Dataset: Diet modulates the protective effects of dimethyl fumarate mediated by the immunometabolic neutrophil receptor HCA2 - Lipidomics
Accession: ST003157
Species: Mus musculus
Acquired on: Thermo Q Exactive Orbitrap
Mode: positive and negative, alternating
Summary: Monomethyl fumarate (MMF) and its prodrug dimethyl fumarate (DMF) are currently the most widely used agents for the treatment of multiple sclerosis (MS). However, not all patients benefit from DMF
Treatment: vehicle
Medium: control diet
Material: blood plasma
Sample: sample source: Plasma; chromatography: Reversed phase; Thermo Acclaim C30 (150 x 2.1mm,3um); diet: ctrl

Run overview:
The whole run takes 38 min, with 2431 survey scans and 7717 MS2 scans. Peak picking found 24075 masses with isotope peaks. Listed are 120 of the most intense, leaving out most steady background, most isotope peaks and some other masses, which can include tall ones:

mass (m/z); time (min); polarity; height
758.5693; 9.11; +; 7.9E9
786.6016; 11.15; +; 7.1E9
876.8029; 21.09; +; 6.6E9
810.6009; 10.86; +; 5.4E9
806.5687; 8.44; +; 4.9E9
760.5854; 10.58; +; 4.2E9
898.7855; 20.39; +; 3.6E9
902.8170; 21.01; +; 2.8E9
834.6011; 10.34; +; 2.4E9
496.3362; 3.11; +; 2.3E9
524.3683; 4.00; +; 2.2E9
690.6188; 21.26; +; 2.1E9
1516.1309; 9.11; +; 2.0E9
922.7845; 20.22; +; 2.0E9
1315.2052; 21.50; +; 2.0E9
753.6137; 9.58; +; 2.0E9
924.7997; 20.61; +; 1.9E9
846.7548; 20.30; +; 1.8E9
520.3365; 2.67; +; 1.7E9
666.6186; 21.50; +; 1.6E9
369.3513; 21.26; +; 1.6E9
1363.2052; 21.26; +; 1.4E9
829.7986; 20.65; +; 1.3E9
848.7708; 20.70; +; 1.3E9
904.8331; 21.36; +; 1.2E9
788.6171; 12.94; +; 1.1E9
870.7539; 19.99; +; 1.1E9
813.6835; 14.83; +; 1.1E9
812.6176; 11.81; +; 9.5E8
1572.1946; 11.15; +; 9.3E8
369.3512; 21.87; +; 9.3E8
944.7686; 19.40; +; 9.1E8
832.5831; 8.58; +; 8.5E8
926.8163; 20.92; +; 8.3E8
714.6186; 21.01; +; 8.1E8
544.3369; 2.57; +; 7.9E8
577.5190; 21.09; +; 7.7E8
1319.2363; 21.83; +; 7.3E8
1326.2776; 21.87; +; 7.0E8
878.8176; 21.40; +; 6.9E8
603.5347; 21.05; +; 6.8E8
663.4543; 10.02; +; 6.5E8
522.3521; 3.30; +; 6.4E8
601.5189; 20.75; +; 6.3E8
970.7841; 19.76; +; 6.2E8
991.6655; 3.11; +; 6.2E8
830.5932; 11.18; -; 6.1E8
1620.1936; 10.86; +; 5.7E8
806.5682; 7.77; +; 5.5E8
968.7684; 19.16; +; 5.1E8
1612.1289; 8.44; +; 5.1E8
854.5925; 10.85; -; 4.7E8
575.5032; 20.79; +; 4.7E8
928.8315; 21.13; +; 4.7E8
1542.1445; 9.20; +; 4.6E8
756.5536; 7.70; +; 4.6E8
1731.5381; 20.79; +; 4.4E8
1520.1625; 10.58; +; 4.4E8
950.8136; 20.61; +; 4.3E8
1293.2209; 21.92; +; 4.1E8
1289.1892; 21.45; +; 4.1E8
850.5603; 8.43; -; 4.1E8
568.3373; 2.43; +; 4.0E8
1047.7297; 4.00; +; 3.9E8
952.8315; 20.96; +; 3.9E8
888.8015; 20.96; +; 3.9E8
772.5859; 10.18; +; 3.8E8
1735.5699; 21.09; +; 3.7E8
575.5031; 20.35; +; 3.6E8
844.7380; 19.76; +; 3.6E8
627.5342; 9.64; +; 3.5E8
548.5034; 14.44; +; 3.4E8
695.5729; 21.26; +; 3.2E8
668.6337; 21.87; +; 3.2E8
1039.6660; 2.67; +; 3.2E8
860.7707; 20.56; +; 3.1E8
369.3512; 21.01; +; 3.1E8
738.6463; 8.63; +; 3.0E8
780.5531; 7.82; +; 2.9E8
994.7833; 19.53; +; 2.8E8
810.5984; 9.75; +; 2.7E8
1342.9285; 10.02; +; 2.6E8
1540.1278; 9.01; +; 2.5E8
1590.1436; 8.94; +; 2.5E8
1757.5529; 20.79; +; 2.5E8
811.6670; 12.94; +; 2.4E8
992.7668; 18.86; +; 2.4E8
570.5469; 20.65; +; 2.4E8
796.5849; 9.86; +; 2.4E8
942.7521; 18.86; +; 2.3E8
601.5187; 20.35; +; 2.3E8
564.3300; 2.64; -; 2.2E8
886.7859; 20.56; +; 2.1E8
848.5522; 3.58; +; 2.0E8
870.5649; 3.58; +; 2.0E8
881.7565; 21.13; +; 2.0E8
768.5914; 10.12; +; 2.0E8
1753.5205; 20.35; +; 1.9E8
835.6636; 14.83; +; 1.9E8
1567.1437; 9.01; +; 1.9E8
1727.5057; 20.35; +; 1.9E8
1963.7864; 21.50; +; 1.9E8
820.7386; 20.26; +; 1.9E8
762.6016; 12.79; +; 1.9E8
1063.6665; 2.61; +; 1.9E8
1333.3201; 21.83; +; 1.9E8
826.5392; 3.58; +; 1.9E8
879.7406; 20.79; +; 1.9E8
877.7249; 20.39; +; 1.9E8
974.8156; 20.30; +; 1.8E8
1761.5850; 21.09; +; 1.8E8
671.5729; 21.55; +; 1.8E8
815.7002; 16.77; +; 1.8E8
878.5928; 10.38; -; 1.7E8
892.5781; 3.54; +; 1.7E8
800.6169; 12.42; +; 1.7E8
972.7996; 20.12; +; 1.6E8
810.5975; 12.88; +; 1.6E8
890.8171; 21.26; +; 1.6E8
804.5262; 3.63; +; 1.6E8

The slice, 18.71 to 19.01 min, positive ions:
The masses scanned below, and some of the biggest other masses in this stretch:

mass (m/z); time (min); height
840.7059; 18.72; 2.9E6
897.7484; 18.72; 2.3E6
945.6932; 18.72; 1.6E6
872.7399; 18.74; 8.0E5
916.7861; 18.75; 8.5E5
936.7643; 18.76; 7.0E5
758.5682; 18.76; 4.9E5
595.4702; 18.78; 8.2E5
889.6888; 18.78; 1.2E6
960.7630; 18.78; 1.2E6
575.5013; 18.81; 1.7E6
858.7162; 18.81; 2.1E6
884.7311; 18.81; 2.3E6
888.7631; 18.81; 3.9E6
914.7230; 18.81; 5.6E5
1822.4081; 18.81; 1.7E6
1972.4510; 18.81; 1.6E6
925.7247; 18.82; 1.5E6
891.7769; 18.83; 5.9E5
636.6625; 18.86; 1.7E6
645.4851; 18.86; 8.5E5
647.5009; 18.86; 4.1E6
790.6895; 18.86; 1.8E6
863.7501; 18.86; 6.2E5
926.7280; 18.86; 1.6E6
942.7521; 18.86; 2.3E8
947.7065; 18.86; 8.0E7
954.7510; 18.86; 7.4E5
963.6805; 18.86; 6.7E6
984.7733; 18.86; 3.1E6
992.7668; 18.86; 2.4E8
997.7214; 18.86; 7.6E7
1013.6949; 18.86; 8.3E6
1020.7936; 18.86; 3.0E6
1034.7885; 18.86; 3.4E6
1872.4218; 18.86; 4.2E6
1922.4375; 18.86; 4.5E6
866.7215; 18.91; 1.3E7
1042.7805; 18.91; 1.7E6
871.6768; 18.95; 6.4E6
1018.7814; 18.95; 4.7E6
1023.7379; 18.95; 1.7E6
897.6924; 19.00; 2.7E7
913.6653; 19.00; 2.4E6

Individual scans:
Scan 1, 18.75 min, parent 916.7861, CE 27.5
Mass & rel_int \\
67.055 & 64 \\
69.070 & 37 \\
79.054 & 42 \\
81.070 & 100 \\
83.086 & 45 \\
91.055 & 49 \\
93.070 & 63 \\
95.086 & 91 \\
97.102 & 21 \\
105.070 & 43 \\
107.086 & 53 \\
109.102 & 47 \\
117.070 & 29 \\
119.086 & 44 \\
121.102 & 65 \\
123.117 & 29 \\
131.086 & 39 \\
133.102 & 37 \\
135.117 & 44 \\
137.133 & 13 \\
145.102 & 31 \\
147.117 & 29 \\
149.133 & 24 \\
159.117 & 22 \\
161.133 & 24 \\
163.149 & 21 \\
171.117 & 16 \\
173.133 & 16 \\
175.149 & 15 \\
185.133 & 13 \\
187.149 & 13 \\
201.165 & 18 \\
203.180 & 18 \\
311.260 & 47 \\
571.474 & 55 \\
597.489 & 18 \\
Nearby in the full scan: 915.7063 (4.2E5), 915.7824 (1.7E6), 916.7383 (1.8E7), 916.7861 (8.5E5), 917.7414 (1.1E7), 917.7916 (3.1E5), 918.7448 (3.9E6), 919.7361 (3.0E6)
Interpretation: Best ion formula, uncertain: C57H104NO7+. The spectrum may be mixed.

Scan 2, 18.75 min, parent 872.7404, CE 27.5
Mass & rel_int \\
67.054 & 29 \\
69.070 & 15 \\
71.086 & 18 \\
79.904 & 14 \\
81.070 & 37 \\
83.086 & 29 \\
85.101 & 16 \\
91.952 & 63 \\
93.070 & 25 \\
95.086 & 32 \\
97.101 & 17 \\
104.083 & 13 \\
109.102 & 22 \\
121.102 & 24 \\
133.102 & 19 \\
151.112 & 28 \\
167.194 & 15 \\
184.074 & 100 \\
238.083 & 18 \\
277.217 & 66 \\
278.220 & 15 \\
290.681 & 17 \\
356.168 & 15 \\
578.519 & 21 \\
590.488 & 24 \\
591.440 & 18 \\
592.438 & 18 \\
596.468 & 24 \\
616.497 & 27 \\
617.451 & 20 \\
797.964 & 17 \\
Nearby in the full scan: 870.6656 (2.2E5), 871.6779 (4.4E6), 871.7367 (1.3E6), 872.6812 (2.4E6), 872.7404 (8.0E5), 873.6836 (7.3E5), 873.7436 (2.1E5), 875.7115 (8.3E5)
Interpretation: By mass alone: 133.102 C10H13+, 121.102 C9H13+, 109.102 C8H13+, 104.083 C3H10N3O+, 97.101 C7H13+, 95.086 C7H11+, 93.070 C7H9+, 85.101 C6H13+, 83.086 C6H11+, 81.070 C6H9+, 71.086 C5H11+, 69.070 C5H9+, 67.054 C5H7+. No confident formula. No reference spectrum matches. The spectrum may be mixed.

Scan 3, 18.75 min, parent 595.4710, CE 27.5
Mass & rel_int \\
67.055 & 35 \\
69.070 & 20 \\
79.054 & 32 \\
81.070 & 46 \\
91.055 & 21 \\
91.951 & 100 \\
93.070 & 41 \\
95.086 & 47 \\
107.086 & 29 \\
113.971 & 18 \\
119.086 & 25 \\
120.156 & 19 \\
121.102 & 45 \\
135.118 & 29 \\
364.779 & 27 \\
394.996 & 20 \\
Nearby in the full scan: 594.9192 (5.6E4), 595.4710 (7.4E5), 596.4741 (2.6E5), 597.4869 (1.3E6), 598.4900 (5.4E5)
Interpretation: By mass alone: 135.118 C10H15+, 121.102 C9H13+, 119.086 C9H11+, 107.086 C8H11+, 95.086 C7H11+, 93.070 C7H9+, 91.055 C7H7+, 81.070 C6H9+, 79.054 C6H7+, 69.070 C5H9+, 67.055 C5H7+. Commonly read as 91.055 (benzyl or tropylium), though other structures fit. No confident formula. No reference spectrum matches.

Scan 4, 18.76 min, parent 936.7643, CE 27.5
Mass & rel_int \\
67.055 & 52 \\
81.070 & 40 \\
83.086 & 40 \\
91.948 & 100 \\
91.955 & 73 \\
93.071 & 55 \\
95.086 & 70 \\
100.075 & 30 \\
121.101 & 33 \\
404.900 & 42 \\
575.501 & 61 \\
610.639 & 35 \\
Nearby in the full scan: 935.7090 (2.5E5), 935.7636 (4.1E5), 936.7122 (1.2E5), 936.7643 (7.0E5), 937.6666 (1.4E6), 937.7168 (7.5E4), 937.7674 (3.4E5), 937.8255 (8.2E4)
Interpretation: The ion is C57H103NNaO7+. Another ion of the same compound would help confirm this. (p = 0.94).
Peaks:
  67.055 C5H7+
  81.070 C6H9+
  83.086 C6H11+
  93.071 C7H9+
  95.086 C7H11+
  100.075 C5H10NO+
  121.101 C9H13+

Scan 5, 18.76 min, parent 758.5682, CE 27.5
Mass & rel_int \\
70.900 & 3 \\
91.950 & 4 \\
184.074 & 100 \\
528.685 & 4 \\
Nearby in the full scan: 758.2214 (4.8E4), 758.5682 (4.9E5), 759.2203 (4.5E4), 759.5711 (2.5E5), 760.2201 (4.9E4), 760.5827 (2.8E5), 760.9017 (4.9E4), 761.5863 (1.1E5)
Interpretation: C42H81NO8P+; most likely C42H80NO8P as [M+H]+. No structure assigned. (p = 0.96).
Peaks:
  184.074 C5H15NO4P+

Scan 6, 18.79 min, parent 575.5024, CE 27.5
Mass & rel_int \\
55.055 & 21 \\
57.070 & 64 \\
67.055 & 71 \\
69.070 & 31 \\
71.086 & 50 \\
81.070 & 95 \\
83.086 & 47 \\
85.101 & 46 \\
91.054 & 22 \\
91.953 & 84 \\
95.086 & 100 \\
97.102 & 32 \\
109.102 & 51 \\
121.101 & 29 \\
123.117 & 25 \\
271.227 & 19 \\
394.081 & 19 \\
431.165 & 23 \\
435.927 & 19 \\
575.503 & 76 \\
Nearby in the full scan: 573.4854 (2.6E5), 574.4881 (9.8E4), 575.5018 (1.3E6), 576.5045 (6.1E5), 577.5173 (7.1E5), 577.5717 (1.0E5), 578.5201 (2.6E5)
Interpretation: C37H67O4+; most likely C37H68O5 as [M+H-H2O]+. No structure assigned. (p = 0.90).
Peaks:
  55.055 C4H7+
  57.070 C4H9+
  67.055 C5H7+
  69.070 C5H9+
  71.086 C5H11+
  81.070 C6H9+
  83.086 C6H11+
  85.101 C6H13+
  91.054 C7H7+
  95.086 C7H11+
  97.102 C7H13+
  109.102 C8H13+
  121.101 C9H13+
  123.117 C9H15+
  271.227 C16H31O3+
  575.503 C37H67O4+ precursor

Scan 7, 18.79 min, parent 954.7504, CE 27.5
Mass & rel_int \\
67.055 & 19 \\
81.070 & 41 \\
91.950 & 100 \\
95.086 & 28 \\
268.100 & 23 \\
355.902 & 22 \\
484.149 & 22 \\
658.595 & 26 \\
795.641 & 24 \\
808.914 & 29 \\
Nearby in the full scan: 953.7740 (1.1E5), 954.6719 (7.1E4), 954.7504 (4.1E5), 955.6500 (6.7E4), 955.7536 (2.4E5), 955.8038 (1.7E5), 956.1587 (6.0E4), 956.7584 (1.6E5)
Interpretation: Best ion formula, uncertain: C62H100NO6+. This scan alone may not settle the call.

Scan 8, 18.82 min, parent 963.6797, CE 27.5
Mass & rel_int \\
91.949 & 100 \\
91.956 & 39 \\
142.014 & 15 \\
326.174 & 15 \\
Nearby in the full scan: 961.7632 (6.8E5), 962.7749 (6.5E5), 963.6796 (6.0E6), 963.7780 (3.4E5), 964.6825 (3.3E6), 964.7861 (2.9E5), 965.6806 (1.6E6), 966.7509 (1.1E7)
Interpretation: The ion is C61H96KO6+. Another ion of the same compound would help confirm this. Some main peaks are unassigned, so the spectrum may be mixed.

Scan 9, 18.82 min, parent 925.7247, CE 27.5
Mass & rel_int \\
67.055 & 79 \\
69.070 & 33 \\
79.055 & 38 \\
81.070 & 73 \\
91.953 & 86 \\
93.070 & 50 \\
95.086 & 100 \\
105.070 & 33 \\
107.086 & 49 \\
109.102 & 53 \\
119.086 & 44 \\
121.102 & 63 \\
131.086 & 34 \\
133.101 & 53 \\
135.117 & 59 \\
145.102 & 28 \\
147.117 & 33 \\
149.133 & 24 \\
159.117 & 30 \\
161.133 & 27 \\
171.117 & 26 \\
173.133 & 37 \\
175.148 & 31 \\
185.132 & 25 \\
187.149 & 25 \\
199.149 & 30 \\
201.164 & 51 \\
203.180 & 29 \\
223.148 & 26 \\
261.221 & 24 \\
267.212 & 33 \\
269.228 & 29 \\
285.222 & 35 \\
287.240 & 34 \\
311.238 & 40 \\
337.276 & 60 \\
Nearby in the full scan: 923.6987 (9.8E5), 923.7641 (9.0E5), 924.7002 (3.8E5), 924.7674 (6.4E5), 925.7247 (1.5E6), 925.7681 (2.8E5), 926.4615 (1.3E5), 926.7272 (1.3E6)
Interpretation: Best ion formula, uncertain: C61H97O6+.
Peaks:
  67.055 C5H7+
  69.070 C5H9+
  79.055 C6H7+
  81.070 C6H9+
  93.070 C7H9+
  95.086 C7H11+
  105.070 C8H9+
  107.086 C8H11+
  109.102 C8H13+
  119.086 C9H11+
  121.102 C9H13+
  131.086 C10H11+
  133.101 C10H13+
  135.117 C10H15+
  145.102 C11H13+
  147.117 C11H15+
  149.133 C11H17+
  159.117 C12H15+
  161.133 C12H17+
  171.117 C13H15+
  173.133 C13H17+
  175.148 C13H19+
  185.132 C14H17+
  187.149 C14H19+
  199.149 C15H19+
  201.164 C15H21+
  203.180 C15H23+
  223.148 C17H19+
  261.221 C18H29O+
  267.212 C20H27+
  269.228 C20H29+
  285.222 C20H29O+
  287.240 C20H31O+
  311.238 C22H31O+
  337.276 C21H37O3+

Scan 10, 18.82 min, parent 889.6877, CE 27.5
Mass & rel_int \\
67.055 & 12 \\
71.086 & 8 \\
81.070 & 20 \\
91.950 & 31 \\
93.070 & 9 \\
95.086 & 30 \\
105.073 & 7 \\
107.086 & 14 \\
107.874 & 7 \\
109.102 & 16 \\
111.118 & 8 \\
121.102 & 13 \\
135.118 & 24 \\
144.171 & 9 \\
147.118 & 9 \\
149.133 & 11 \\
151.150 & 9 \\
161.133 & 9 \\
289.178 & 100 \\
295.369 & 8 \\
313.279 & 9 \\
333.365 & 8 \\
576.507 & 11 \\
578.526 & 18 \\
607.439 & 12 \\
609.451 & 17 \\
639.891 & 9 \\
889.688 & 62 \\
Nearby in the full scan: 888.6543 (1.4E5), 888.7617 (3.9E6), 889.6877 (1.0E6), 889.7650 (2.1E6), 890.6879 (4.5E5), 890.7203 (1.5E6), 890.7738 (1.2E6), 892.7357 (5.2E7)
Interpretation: Best ion formula, uncertain: C55H94NaO7+. The spectrum may be mixed.
Peaks:
  67.055 C5H7+
  71.086 C5H11+
  81.070 C6H9+
  93.070 C7H9+
  95.086 C7H11+
  107.086 C8H11+
  109.102 C8H13+
  111.118 C8H15+
  121.102 C9H13+
  135.118 C10H15+
  147.118 C11H15+
  149.133 C11H17+
  161.133 C12H17+
  289.178 C16H26NaO3+
  889.688 C55H94NaO7+ precursor

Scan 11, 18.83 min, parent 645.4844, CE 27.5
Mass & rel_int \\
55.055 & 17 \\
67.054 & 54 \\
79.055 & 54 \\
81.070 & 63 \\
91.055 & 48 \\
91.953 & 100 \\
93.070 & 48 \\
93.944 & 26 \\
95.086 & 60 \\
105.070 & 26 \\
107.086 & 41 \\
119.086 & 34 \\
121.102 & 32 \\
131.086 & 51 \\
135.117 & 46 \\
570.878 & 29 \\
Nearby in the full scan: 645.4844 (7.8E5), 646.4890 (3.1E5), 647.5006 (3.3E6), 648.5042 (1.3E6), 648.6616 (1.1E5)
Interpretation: By mass alone: 135.117 C10H15+, 131.086 C10H11+, 121.102 C9H13+, 119.086 C9H11+, 107.086 C8H11+, 95.086 C7H11+, 93.070 C7H9+, 91.055 C7H7+, 81.070 C6H9+, 79.055 C6H7+, 67.054 C5H7+, 55.055 C4H7+. Commonly read as 91.055 (benzyl or tropylium), though other structures fit. No confident formula. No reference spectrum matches.

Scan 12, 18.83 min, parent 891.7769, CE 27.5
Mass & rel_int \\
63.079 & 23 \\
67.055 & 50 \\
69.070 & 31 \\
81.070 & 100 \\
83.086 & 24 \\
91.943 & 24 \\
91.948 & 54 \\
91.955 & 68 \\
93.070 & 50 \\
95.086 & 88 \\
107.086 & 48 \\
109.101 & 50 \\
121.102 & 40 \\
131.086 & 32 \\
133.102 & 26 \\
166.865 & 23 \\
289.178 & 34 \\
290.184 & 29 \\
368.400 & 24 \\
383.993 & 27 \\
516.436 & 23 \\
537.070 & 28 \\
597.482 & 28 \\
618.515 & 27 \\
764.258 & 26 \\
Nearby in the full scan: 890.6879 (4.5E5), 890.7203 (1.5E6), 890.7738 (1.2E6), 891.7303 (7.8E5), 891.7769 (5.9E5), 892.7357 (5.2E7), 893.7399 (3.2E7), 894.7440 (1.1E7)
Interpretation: Best ion formula, uncertain: C55H104NO7+. The selected precursor is its M+1 isotope peak. (p = 0.72) The spectrum may be mixed.

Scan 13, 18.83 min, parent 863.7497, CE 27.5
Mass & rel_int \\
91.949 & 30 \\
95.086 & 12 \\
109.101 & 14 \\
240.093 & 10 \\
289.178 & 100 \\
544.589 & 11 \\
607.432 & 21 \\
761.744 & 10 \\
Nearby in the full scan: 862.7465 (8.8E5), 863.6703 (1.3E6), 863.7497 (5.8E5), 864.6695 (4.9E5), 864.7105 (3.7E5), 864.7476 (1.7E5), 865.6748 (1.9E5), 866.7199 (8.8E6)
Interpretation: By mass alone: 109.101 C8H13+, 95.086 C7H11+. No confident formula. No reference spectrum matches. The spectrum may be mixed.

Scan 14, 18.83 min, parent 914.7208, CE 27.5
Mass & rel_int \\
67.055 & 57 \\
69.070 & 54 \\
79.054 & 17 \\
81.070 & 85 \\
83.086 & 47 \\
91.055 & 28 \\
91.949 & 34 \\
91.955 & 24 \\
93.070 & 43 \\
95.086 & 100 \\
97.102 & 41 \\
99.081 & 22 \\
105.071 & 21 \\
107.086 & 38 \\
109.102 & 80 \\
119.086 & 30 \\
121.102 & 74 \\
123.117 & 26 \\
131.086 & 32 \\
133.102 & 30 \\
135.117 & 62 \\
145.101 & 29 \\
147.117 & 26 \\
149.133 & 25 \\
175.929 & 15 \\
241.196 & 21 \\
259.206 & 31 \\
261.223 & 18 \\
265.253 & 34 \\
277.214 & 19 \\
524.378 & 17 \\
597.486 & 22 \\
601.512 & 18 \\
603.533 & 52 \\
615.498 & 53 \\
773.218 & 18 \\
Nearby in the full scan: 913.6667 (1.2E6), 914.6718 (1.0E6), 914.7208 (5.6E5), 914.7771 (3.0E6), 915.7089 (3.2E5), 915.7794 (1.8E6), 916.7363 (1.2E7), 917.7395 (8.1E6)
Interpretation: The ion is C57H97NNaO6+. Another ion of the same compound would help confirm this. (p = 0.98).
Peaks:
  67.055 C5H7+
  69.070 C5H9+
  79.054 C6H7+
  81.070 C6H9+
  83.086 C6H11+
  91.055 C7H7+
  93.070 C7H9+
  95.086 C7H11+
  97.102 C7H13+
  99.081 C6H11O+
  105.071 C8H9+
  107.086 C8H11+
  109.102 C8H13+
  119.086 C9H11+
  121.102 C9H13+
  123.117 C9H15+
  131.086 C10H11+
  133.102 C10H13+
  135.117 C10H15+
  145.101 C11H13+
  147.117 C11H15+
  149.133 C11H17+
  241.196 C18H25+
  261.223 C18H29O+
  277.214 C16H30NaO2+
  524.378 C33H50NO4+

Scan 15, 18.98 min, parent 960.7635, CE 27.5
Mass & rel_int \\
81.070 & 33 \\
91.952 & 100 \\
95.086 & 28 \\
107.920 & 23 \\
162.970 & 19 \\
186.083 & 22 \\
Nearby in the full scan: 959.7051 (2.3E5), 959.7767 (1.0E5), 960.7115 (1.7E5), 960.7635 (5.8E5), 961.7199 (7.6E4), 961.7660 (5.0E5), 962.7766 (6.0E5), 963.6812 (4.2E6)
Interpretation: By mass alone: 95.086 C7H11+, 81.070 C6H9+. No confident formula. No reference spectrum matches.

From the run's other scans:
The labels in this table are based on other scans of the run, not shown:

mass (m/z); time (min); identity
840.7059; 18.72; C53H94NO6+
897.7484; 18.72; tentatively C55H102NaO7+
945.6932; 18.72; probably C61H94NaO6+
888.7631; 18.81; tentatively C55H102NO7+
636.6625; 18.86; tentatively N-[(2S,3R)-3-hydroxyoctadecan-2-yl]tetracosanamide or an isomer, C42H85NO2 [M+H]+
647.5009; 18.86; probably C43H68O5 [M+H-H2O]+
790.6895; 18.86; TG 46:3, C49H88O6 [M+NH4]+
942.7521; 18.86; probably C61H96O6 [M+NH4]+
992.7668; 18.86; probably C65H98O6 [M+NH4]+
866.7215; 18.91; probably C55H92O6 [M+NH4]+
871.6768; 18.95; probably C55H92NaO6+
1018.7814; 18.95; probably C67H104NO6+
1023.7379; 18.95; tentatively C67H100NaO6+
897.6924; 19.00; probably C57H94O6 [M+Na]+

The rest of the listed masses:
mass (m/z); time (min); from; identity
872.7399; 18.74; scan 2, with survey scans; probably an isotope peak of 871.7352
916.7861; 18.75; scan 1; perhaps an isotope peak of C57H104NO7+
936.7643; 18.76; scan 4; probably C57H103NNaO7+
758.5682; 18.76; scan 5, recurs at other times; probably C42H80NO8P [M+H]+ (perhaps background, or a peak's tail)
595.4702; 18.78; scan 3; not assigned
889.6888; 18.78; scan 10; tentatively C55H94NaO7+ (the spectrum may be mixed)
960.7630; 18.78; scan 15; not assigned
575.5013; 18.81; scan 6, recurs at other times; probably C37H68O5 [M+H-H2O]+ (perhaps background, or a peak's tail)
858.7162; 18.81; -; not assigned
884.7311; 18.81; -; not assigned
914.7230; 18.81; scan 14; probably C57H97NNaO6+
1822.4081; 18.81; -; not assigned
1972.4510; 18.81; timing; probably [2M+Na]+ of the molecule that gives 992.7668 (C65H98O6)
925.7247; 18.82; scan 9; tentatively C61H97O6+
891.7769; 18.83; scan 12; perhaps an isotope peak of C55H104NO7+
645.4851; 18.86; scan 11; not assigned
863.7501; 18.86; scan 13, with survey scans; probably an isotope peak of 862.7467
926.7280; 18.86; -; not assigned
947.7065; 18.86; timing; probably [M+Na]+ of the molecule that gives 942.7521 (C61H96O6)
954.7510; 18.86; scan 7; tentatively C62H100NO6+
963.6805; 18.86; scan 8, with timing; probably [M+K]+ of the molecule that gives 942.7521 (C61H96O6)
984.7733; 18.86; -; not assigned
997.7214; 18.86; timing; probably [M+Na]+ of the molecule that gives 992.7668 (C65H98O6)
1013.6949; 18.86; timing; probably [M+K]+ of the molecule that gives 992.7668 (C65H98O6)
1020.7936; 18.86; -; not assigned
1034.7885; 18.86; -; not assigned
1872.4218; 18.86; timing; probably [2M+Na]+ of the molecule that gives 942.7521 (C61H96O6)
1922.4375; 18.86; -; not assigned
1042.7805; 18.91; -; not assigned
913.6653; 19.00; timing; probably [M+K]+ of the molecule that gives 897.6924 (C57H94O6)

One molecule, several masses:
- At 18.86 min, 4 masses probably come from one molecule, C65H98O6: 992.7668 [M+NH4]+, 997.7214 [M+Na]+, 1013.6949 [M+K]+ and 1972.4510 [2M+Na]+.
- At 18.86 min, 4 masses probably come from one molecule, C61H96O6: 942.7521 [M+NH4]+, 947.7065 [M+Na]+, 963.6805 [M+K]+ and 1872.4218 [2M+Na]+.
- At 19.00 min, 2 masses probably come from one molecule, C57H94O6: 897.6924 [M+Na]+ and 913.6653 [M+K]+.